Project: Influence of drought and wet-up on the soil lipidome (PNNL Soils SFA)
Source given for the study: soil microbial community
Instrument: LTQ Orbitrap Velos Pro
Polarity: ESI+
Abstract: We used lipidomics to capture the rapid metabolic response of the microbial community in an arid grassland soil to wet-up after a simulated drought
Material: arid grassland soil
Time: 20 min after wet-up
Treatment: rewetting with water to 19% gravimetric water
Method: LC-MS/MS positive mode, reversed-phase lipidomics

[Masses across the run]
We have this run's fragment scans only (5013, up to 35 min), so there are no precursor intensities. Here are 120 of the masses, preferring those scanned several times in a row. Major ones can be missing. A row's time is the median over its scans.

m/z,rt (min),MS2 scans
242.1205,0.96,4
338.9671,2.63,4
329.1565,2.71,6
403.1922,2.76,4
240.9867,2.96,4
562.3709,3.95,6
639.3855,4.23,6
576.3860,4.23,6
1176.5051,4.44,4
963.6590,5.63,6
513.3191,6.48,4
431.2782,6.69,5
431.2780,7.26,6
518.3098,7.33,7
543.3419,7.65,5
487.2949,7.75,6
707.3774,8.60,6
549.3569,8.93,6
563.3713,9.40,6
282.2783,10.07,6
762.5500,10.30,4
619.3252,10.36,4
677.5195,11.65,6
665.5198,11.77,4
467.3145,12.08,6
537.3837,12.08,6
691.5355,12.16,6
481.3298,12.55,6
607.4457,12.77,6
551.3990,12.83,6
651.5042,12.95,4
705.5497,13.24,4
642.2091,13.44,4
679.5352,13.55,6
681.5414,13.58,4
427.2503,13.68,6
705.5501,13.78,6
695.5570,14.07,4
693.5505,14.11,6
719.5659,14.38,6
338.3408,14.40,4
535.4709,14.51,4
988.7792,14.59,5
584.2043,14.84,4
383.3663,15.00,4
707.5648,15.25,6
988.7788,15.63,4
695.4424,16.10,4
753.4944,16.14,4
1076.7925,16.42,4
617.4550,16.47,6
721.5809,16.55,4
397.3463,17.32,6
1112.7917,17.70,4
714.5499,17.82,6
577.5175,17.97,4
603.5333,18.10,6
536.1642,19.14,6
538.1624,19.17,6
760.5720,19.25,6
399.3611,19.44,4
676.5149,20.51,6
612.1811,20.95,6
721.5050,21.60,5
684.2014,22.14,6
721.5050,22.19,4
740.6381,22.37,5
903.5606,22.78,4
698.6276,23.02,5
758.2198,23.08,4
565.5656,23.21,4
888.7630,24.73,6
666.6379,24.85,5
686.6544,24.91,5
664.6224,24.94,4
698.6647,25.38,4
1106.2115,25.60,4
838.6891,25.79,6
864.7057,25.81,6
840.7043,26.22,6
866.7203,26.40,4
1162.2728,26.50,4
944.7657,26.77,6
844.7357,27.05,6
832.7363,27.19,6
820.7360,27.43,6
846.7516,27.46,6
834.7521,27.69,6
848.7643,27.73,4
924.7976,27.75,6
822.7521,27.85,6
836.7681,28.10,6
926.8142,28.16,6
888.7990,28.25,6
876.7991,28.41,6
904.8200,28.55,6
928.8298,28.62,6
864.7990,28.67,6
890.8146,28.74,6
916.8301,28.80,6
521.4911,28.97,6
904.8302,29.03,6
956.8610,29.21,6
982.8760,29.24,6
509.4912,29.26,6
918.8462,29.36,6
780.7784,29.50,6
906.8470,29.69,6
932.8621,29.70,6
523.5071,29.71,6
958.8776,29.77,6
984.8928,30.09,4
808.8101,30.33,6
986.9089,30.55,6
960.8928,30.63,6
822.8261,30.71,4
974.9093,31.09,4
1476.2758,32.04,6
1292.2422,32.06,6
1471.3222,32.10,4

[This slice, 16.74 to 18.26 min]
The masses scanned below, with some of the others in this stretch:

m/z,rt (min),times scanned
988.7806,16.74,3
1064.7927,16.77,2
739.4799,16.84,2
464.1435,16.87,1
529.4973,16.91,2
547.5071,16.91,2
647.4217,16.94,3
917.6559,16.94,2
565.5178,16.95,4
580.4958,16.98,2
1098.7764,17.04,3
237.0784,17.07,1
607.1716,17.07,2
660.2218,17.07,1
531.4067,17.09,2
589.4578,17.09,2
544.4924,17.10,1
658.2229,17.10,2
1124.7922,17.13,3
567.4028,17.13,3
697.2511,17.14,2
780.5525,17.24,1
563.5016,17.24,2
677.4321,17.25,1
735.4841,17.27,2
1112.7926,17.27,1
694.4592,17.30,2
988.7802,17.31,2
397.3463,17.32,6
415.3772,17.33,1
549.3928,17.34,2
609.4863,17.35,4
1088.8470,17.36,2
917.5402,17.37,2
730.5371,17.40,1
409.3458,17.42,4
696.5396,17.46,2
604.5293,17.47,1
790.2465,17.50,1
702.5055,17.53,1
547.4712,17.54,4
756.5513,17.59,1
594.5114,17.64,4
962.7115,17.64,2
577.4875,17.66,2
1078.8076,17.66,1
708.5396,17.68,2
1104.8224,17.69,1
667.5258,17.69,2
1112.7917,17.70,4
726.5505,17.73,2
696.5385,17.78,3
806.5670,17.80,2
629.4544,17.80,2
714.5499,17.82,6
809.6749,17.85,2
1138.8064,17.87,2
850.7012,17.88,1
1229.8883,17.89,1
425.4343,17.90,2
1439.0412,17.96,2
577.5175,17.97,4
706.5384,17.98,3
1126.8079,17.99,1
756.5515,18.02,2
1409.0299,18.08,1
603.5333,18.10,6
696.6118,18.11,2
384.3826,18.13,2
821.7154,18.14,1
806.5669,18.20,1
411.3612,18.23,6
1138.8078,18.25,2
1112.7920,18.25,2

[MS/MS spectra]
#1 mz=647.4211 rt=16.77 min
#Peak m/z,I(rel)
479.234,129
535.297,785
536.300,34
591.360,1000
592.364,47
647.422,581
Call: Neutral losses: C4H8 to 591.360. Formula candidates: C41H60O4P+, score 0.18.

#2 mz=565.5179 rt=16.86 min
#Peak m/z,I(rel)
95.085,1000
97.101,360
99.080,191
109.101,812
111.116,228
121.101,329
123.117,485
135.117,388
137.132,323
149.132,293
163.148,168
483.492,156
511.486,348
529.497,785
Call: The ion is C36H69O4+. (p = 1.00).
Annotated peaks: 529.497: C36H65O2+ loss of 2 H2O; 511.486: C36H63O+ loss of 3 H2O; 483.492: C35H63+; 163.148: C12H19+; 149.132: C11H17+; 137.132: C10H17+; 135.117: C10H15+; 123.117: C9H15+; 121.101: C9H13+; 111.116: C8H15+; 109.101: C8H13+; 99.080: C6H11O+; 97.101: C7H13+; 95.085: C7H11+

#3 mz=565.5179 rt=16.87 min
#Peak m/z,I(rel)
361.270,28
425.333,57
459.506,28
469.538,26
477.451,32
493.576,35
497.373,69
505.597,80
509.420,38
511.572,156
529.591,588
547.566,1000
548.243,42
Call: The ion is C36H69O4+. This scan alone may not settle the call. Much of the strong signal is not assigned to this ion.

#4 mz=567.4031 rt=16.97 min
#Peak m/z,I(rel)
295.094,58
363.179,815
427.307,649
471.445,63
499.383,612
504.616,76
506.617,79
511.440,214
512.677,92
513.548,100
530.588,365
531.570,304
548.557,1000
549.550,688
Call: The ion is C36H55O5+. This scan alone may not settle the call. Much of the strong signal is not assigned to this ion.

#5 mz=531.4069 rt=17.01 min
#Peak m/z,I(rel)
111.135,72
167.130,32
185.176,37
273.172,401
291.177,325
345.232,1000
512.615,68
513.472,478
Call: Tentative composition C30H59O5S+. This scan alone may not settle the call. Much of the strong signal is not assigned to this ion.

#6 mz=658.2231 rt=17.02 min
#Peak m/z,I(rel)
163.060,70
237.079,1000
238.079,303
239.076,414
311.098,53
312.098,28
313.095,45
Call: Formula candidates: C34H37NNaO11+, score 0.24.

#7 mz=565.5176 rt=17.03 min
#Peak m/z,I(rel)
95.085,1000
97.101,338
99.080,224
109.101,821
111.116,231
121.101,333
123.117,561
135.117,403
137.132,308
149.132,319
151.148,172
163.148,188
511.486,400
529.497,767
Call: The ion is C36H69O4+. (p = 1.00).
Annotated peaks: 529.497: C36H65O2+ loss of 2 H2O; 511.486: C36H63O+ loss of 3 H2O; 163.148: C12H19+; 151.148: C11H19+; 149.132: C11H17+; 137.132: C10H17+; 135.117: C10H15+; 123.117: C9H15+; 121.101: C9H13+; 111.116: C8H15+; 109.101: C8H13+; 99.080: C6H11O+; 97.101: C7H13+; 95.085: C7H11+

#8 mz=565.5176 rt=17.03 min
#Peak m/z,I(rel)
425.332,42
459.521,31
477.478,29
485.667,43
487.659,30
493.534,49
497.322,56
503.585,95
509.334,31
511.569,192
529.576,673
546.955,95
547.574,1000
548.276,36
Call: Tentative composition C36H69O4+. Much of the strong signal is not assigned to this ion.

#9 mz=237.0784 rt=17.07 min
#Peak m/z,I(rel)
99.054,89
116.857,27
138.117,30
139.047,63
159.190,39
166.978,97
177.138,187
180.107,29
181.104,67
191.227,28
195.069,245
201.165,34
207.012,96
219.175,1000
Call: Tentative composition C12H14ClN2O+. This scan alone may not settle the call. Much of the strong signal is not assigned to this ion.

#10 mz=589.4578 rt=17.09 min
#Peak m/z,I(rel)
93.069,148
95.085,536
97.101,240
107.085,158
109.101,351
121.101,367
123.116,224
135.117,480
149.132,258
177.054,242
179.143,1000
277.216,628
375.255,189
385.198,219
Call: Formula candidates: C33H66O6P+, score 0.54; C35H61N2O5+, score 0.11; C40H61O3+, score 0.10. If right, neutral C33H65O6P, [M+H]+. If C33H66O6P+: assigned product ions: 277.216 C18H29O2+, 179.143 C12H19O+, 177.054 C10H9O3+, 149.132 C11H17+, 135.117 C10H15+, 123.116 C9H15+, 121.101 C9H13+, 109.101 C8H13+, 107.085 C8H11+, 97.101 C7H13+, 95.085 C7H11+, 93.069 C7H9+.

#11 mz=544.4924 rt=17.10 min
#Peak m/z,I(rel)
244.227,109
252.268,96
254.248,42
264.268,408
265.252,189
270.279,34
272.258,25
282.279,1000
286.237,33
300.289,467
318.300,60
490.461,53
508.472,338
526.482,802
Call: A weak lead: Cer 32:0;O4, C32H65NO5, [M+H]+. (p = 0.65).
Annotated peaks: 526.482: C32H64NO4+ loss of H2O; 508.472: C32H62NO3+ loss of 2 H2O; 490.461: C32H60NO2+ loss of 3 H2O; 318.300: C18H40NO3+; 300.289: C18H38NO2+; 282.279: C18H36NO+; 265.252: C18H33O+; 264.268: C18H34N+; 254.248: C16H32NO+; 252.268: C17H34N+; 244.227: C14H30NO2+

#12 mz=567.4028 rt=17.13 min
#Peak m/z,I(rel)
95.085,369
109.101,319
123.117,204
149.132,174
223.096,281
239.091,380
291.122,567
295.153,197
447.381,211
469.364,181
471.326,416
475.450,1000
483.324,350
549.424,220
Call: C36H55O5+; most likely C36H54O5 as [M+H]+. No structure assigned. (p = 0.74).
Annotated peaks: 483.324: C34H43O2+; 471.326: C33H43O2+; 469.364: C31H49O3+ loss of C5H6O2; 447.381: C29H51O3+; 295.153: C16H23O5+; 291.122: C16H19O5+; 239.091: C12H15O5+; 223.096: C12H15O4+; 149.132: C11H17+; 123.117: C9H15+; 109.101: C8H13+; 95.085: C7H11+

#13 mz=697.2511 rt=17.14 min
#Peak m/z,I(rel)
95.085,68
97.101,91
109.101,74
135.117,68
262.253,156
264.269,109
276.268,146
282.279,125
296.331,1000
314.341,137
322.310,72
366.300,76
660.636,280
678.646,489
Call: By mass alone: 135.117 C10H15+, 109.101 C8H13+, 97.101 C7H13+, 95.085 C7H11+.

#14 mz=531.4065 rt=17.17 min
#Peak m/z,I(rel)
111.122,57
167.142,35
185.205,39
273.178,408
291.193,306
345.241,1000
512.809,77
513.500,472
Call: Tentative composition C30H59O5S+. This scan alone may not settle the call. Much of the strong signal is not assigned to this ion.

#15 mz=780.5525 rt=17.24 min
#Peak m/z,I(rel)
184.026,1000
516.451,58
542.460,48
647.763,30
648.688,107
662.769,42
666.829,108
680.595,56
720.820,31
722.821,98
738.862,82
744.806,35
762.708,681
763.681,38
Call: Tentative composition C44H79NO8P+. This scan alone may not settle the call. Much of the strong signal is not assigned to this ion.

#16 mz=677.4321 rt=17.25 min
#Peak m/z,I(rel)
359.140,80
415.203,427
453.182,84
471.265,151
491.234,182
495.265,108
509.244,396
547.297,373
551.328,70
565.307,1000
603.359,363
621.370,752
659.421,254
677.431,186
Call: Tentative composition C42H62O5P+. (p = 0.51).
Annotated peaks: 677.431: precursor; 659.421: C42H60O4P+ loss of H2O; 621.370: C38H54O5P+ loss of C4H8; 603.359: C38H52O4P+ loss of C4H10O; 565.307: C34H46O5P+; 551.328: C34H48O4P+; 547.297: C34H44O4P+; 509.244: C30H38O5P+; 495.265: C30H40O4P+; 491.234: C30H36O4P+; 471.265: C28H40O4P+; 453.182: C26H30O5P+; 415.203: C24H32O4P+; 359.140: C20H24O4P+

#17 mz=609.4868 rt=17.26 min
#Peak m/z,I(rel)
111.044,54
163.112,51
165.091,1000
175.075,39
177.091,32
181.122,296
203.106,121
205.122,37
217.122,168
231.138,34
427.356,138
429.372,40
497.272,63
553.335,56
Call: Tentative composition C40H65O4+. (p = 0.81).
Annotated peaks: 427.356: C29H47O2+; 217.122: C14H17O2+; 203.106: C13H15O2+; 181.122: C11H17O2+; 165.091: C10H13O2+; 163.112: C11H15O+; 111.044: C6H7O2+

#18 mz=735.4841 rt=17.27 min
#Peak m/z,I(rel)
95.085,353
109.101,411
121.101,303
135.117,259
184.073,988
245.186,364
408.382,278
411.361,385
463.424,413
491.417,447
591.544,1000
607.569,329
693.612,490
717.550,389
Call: By mass alone: 135.117 C10H15+, 121.101 C9H13+, 109.101 C8H13+, 95.085 C7H11+.

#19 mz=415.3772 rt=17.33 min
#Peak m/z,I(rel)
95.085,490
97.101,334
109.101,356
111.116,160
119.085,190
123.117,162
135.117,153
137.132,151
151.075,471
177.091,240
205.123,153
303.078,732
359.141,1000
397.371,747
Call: C25H51O4+; most likely C25H50O4 as [M+H]+. No structure assigned.

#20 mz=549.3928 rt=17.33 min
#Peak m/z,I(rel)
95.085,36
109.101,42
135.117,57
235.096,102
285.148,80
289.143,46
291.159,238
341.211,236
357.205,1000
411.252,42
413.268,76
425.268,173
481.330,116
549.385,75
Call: Tentative composition C36H53O4+. (p = 0.79).
Annotated peaks: 481.330: C31H45O4+ loss of C5H8; 425.268: C27H37O4+; 413.268: C26H37O4+; 411.252: C26H35O4+; 357.205: C22H29O4+; 341.211: C22H29O3+; 291.159: C17H23O4+; 289.143: C17H21O4+; 285.148: C18H21O3+; 235.096: C13H15O4+; 135.117: C10H15+; 109.101: C8H13+

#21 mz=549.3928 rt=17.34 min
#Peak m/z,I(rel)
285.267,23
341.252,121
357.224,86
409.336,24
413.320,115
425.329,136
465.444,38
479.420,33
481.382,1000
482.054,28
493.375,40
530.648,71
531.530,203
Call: Tentative composition C36H53O4+. This scan alone may not settle the call.

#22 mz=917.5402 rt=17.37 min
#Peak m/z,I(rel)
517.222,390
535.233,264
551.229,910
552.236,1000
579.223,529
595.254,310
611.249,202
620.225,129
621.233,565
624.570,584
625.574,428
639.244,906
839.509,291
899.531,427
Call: Neutral losses: H2O to 899.531.

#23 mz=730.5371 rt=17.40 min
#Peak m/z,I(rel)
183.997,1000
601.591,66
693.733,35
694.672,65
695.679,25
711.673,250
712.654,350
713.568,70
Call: Tentative composition C40H77NO8P+. This scan alone may not settle the call. Much of the strong signal is not assigned to this ion.

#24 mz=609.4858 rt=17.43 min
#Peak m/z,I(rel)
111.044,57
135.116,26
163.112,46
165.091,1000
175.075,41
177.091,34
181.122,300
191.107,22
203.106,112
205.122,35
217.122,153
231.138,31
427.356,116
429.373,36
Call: Tentative composition C40H65O4+. (p = 0.81).
Annotated peaks: 427.356: C29H47O2+; 217.122: C14H17O2+; 203.106: C13H15O2+; 181.122: C11H17O2+; 175.075: C11H11O2+; 165.091: C10H13O2+; 163.112: C11H15O+; 111.044: C6H7O2+

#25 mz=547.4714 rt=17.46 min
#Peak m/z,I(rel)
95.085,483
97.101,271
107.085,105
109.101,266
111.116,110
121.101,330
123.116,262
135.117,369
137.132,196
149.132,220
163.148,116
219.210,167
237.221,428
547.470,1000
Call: C35H63O4+; most likely C35H64O5 as [M+H-H2O]+. No structure assigned. (p = 0.91).
Annotated peaks: 547.470: precursor; 237.221: C16H29O+; 219.210: C16H27+; 163.148: C12H19+; 149.132: C11H17+; 137.132: C10H17+; 135.117: C10H15+; 123.116: C9H15+; 121.101: C9H13+; 111.116: C8H15+; 109.101: C8H13+; 107.085: C8H11+; 97.101: C7H13+; 95.085: C7H11+

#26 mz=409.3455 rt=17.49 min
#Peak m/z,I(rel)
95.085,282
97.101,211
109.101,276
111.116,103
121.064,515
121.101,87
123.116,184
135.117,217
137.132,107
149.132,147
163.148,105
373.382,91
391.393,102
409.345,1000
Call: The ion is C29H45O+. (p = 0.98).
Annotated peaks: 409.345: precursor; 163.148: C12H19+; 149.132: C11H17+; 137.132: C10H17+; 135.117: C10H15+; 123.116: C9H15+; 121.101: C9H13+; 121.064: C8H9O+; 111.116: C8H15+; 109.101: C8H13+; 97.101: C7H13+; 95.085: C7H11+

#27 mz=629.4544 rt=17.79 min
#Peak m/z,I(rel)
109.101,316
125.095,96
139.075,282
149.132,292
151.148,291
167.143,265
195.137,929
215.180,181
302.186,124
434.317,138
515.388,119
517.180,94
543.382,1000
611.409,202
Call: Formula candidates: C42H61O4+, score 0.57. If right, neutral C42H60O4, [M+H]+. If C42H61O4+: fragment formulas: 543.382 C37H51O3+, 515.388 C36H51O2+, 215.180 C16H23+, 195.137 C12H19O2+, 167.143 C11H19O+, 151.148 C11H19+, 149.132 C11H17+, 139.075 C8H11O2+, 125.095 C8H13O+, 109.101 C8H13+.

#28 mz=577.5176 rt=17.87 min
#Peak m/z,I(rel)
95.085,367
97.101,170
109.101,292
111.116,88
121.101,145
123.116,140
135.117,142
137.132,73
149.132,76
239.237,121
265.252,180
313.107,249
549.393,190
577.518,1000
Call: C37H69O4+; most likely C37H70O5 as [M+H-H2O]+. No structure assigned. (p = 0.93). Class: Glycerolipids.
Annotated peaks: 577.518: precursor; 265.252: C18H33O+; 239.237: C16H31O+; 149.132: C11H17+; 137.132: C10H17+; 135.117: C10H15+; 123.116: C9H15+; 121.101: C9H13+; 111.116: C8H15+; 109.101: C8H13+; 97.101: C7H13+; 95.085: C7H11+

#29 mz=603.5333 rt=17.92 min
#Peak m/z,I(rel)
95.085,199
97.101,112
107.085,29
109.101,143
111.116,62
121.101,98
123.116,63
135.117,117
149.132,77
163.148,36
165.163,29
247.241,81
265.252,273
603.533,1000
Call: C39H71O4+; most likely C39H72O5 as [M+H-H2O]+. No structure assigned. (p = 0.96).
Annotated peaks: 603.533: precursor; 265.252: C18H33O+; 247.241: C18H31+; 165.163: C12H21+; 163.148: C12H19+; 149.132: C11H17+; 135.117: C10H15+; 123.116: C9H15+; 121.101: C9H13+; 111.116: C8H15+; 109.101: C8H13+; 107.085: C8H11+; 97.101: C7H13+; 95.085: C7H11+

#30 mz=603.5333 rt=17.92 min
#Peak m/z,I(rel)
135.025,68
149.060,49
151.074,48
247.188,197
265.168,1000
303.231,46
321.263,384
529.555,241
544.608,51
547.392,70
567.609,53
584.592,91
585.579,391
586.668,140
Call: The ion is C39H71O4+. This scan alone may not settle the call. Much of the strong signal is not assigned to this ion.

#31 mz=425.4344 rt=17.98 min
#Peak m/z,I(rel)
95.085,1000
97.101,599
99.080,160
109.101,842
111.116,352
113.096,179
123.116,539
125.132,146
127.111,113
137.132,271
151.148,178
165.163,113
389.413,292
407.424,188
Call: C28H57O2+; most likely C28H56O2 as [M+H]+. No structure assigned. (p = 0.99).
Annotated peaks: 407.424: C28H55O+ loss of H2O; 389.413: C28H53+ loss of 2 H2O; 165.163: C12H21+; 151.148: C11H19+; 137.132: C10H17+; 127.111: C8H15O+; 125.132: C9H17+; 123.116: C9H15+; 113.096: C7H13O+; 111.116: C8H15+; 109.101: C8H13+; 99.080: C6H11O+; 97.101: C7H13+; 95.085: C7H11+

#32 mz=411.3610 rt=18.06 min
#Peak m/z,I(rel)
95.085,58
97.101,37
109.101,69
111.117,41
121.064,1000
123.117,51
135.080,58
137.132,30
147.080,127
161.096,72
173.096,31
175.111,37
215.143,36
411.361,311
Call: The ion is C29H47O+. (p = 1.00).
Annotated peaks: 411.361: precursor; 161.096: C11H13O+; 147.080: C10H11O+; 135.080: C9H11O+; 123.117: C9H15+; 121.064: C8H9O+; 111.117: C8H15+; 109.101: C8H13+; 95.085: C7H11+

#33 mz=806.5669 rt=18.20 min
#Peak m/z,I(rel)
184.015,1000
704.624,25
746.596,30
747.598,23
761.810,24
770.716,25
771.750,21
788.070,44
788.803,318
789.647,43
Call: A weak lead: PC 38:6, C46H80NO8P, [M+H]+. This scan alone may not settle the call. (p = 0.66).
Annotated peaks: 184.015: C7H7NO3P+

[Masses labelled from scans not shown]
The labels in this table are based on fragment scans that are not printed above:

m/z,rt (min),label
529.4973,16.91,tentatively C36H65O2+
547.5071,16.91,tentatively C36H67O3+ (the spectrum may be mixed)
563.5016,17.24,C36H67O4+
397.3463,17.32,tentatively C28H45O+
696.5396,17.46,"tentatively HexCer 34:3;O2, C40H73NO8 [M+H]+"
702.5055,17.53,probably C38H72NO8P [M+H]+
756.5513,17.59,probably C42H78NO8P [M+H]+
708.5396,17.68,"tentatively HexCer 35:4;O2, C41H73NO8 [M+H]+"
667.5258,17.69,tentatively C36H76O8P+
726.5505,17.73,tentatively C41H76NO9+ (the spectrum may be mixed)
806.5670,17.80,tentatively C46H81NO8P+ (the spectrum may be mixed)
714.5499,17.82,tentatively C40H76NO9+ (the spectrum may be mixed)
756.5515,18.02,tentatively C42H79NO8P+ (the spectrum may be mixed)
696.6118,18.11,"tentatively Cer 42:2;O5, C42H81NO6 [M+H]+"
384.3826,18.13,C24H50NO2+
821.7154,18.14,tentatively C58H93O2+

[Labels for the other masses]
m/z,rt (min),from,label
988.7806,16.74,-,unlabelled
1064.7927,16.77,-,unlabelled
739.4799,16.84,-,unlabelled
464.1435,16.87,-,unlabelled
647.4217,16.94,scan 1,unlabelled
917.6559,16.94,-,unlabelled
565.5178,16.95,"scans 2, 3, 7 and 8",C36H69O4+
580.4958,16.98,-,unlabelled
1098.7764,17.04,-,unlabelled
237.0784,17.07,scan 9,tentatively C12H14ClN2O+ (the spectrum may be mixed)
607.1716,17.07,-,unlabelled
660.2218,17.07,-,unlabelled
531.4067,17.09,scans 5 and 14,tentatively C30H59O5S+ (the spectrum may be mixed)
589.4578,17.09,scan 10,unlabelled
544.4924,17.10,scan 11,"tentatively Cer 32:0;O4, C32H65NO5 [M+H]+"
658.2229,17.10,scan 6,unlabelled
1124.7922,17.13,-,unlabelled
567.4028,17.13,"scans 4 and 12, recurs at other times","probably C36H54O5 [M+H]+ (perhaps background, or a peak's tail)"
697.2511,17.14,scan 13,unlabelled
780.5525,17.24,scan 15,tentatively C44H79NO8P+ (the spectrum may be mixed)
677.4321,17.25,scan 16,tentatively C42H62O5P+
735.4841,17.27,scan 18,unlabelled
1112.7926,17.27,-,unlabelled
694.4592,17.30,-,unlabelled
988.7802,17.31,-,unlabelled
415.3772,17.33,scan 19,probably C25H50O4 [M+H]+
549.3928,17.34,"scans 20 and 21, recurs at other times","tentatively C36H53O4+ (perhaps background, or a peak's tail)"
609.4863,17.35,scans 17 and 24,tentatively C40H65O4+
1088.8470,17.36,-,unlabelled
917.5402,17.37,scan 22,unlabelled
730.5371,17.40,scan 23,tentatively C40H77NO8P+ (the spectrum may be mixed)
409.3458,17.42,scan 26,C29H45O+
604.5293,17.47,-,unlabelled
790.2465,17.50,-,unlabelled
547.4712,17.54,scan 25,probably C35H64O5 [M+H-H2O]+
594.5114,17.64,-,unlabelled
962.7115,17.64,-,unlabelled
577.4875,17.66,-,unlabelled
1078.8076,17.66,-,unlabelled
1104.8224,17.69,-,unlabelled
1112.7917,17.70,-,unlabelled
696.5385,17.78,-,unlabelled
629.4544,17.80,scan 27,unlabelled
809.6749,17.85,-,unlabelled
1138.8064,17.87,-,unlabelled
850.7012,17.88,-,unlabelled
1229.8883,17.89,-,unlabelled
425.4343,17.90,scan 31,probably C28H56O2 [M+H]+
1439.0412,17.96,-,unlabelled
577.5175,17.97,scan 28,probably C37H70O5 [M+H-H2O]+
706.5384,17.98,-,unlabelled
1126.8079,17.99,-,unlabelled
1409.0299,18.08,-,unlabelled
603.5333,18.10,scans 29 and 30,probably C39H72O5 [M+H-H2O]+
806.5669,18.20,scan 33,"tentatively PC 38:6, C46H80NO8P [M+H]+"
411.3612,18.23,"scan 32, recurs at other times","C29H47O+ (perhaps background, or a peak's tail)"
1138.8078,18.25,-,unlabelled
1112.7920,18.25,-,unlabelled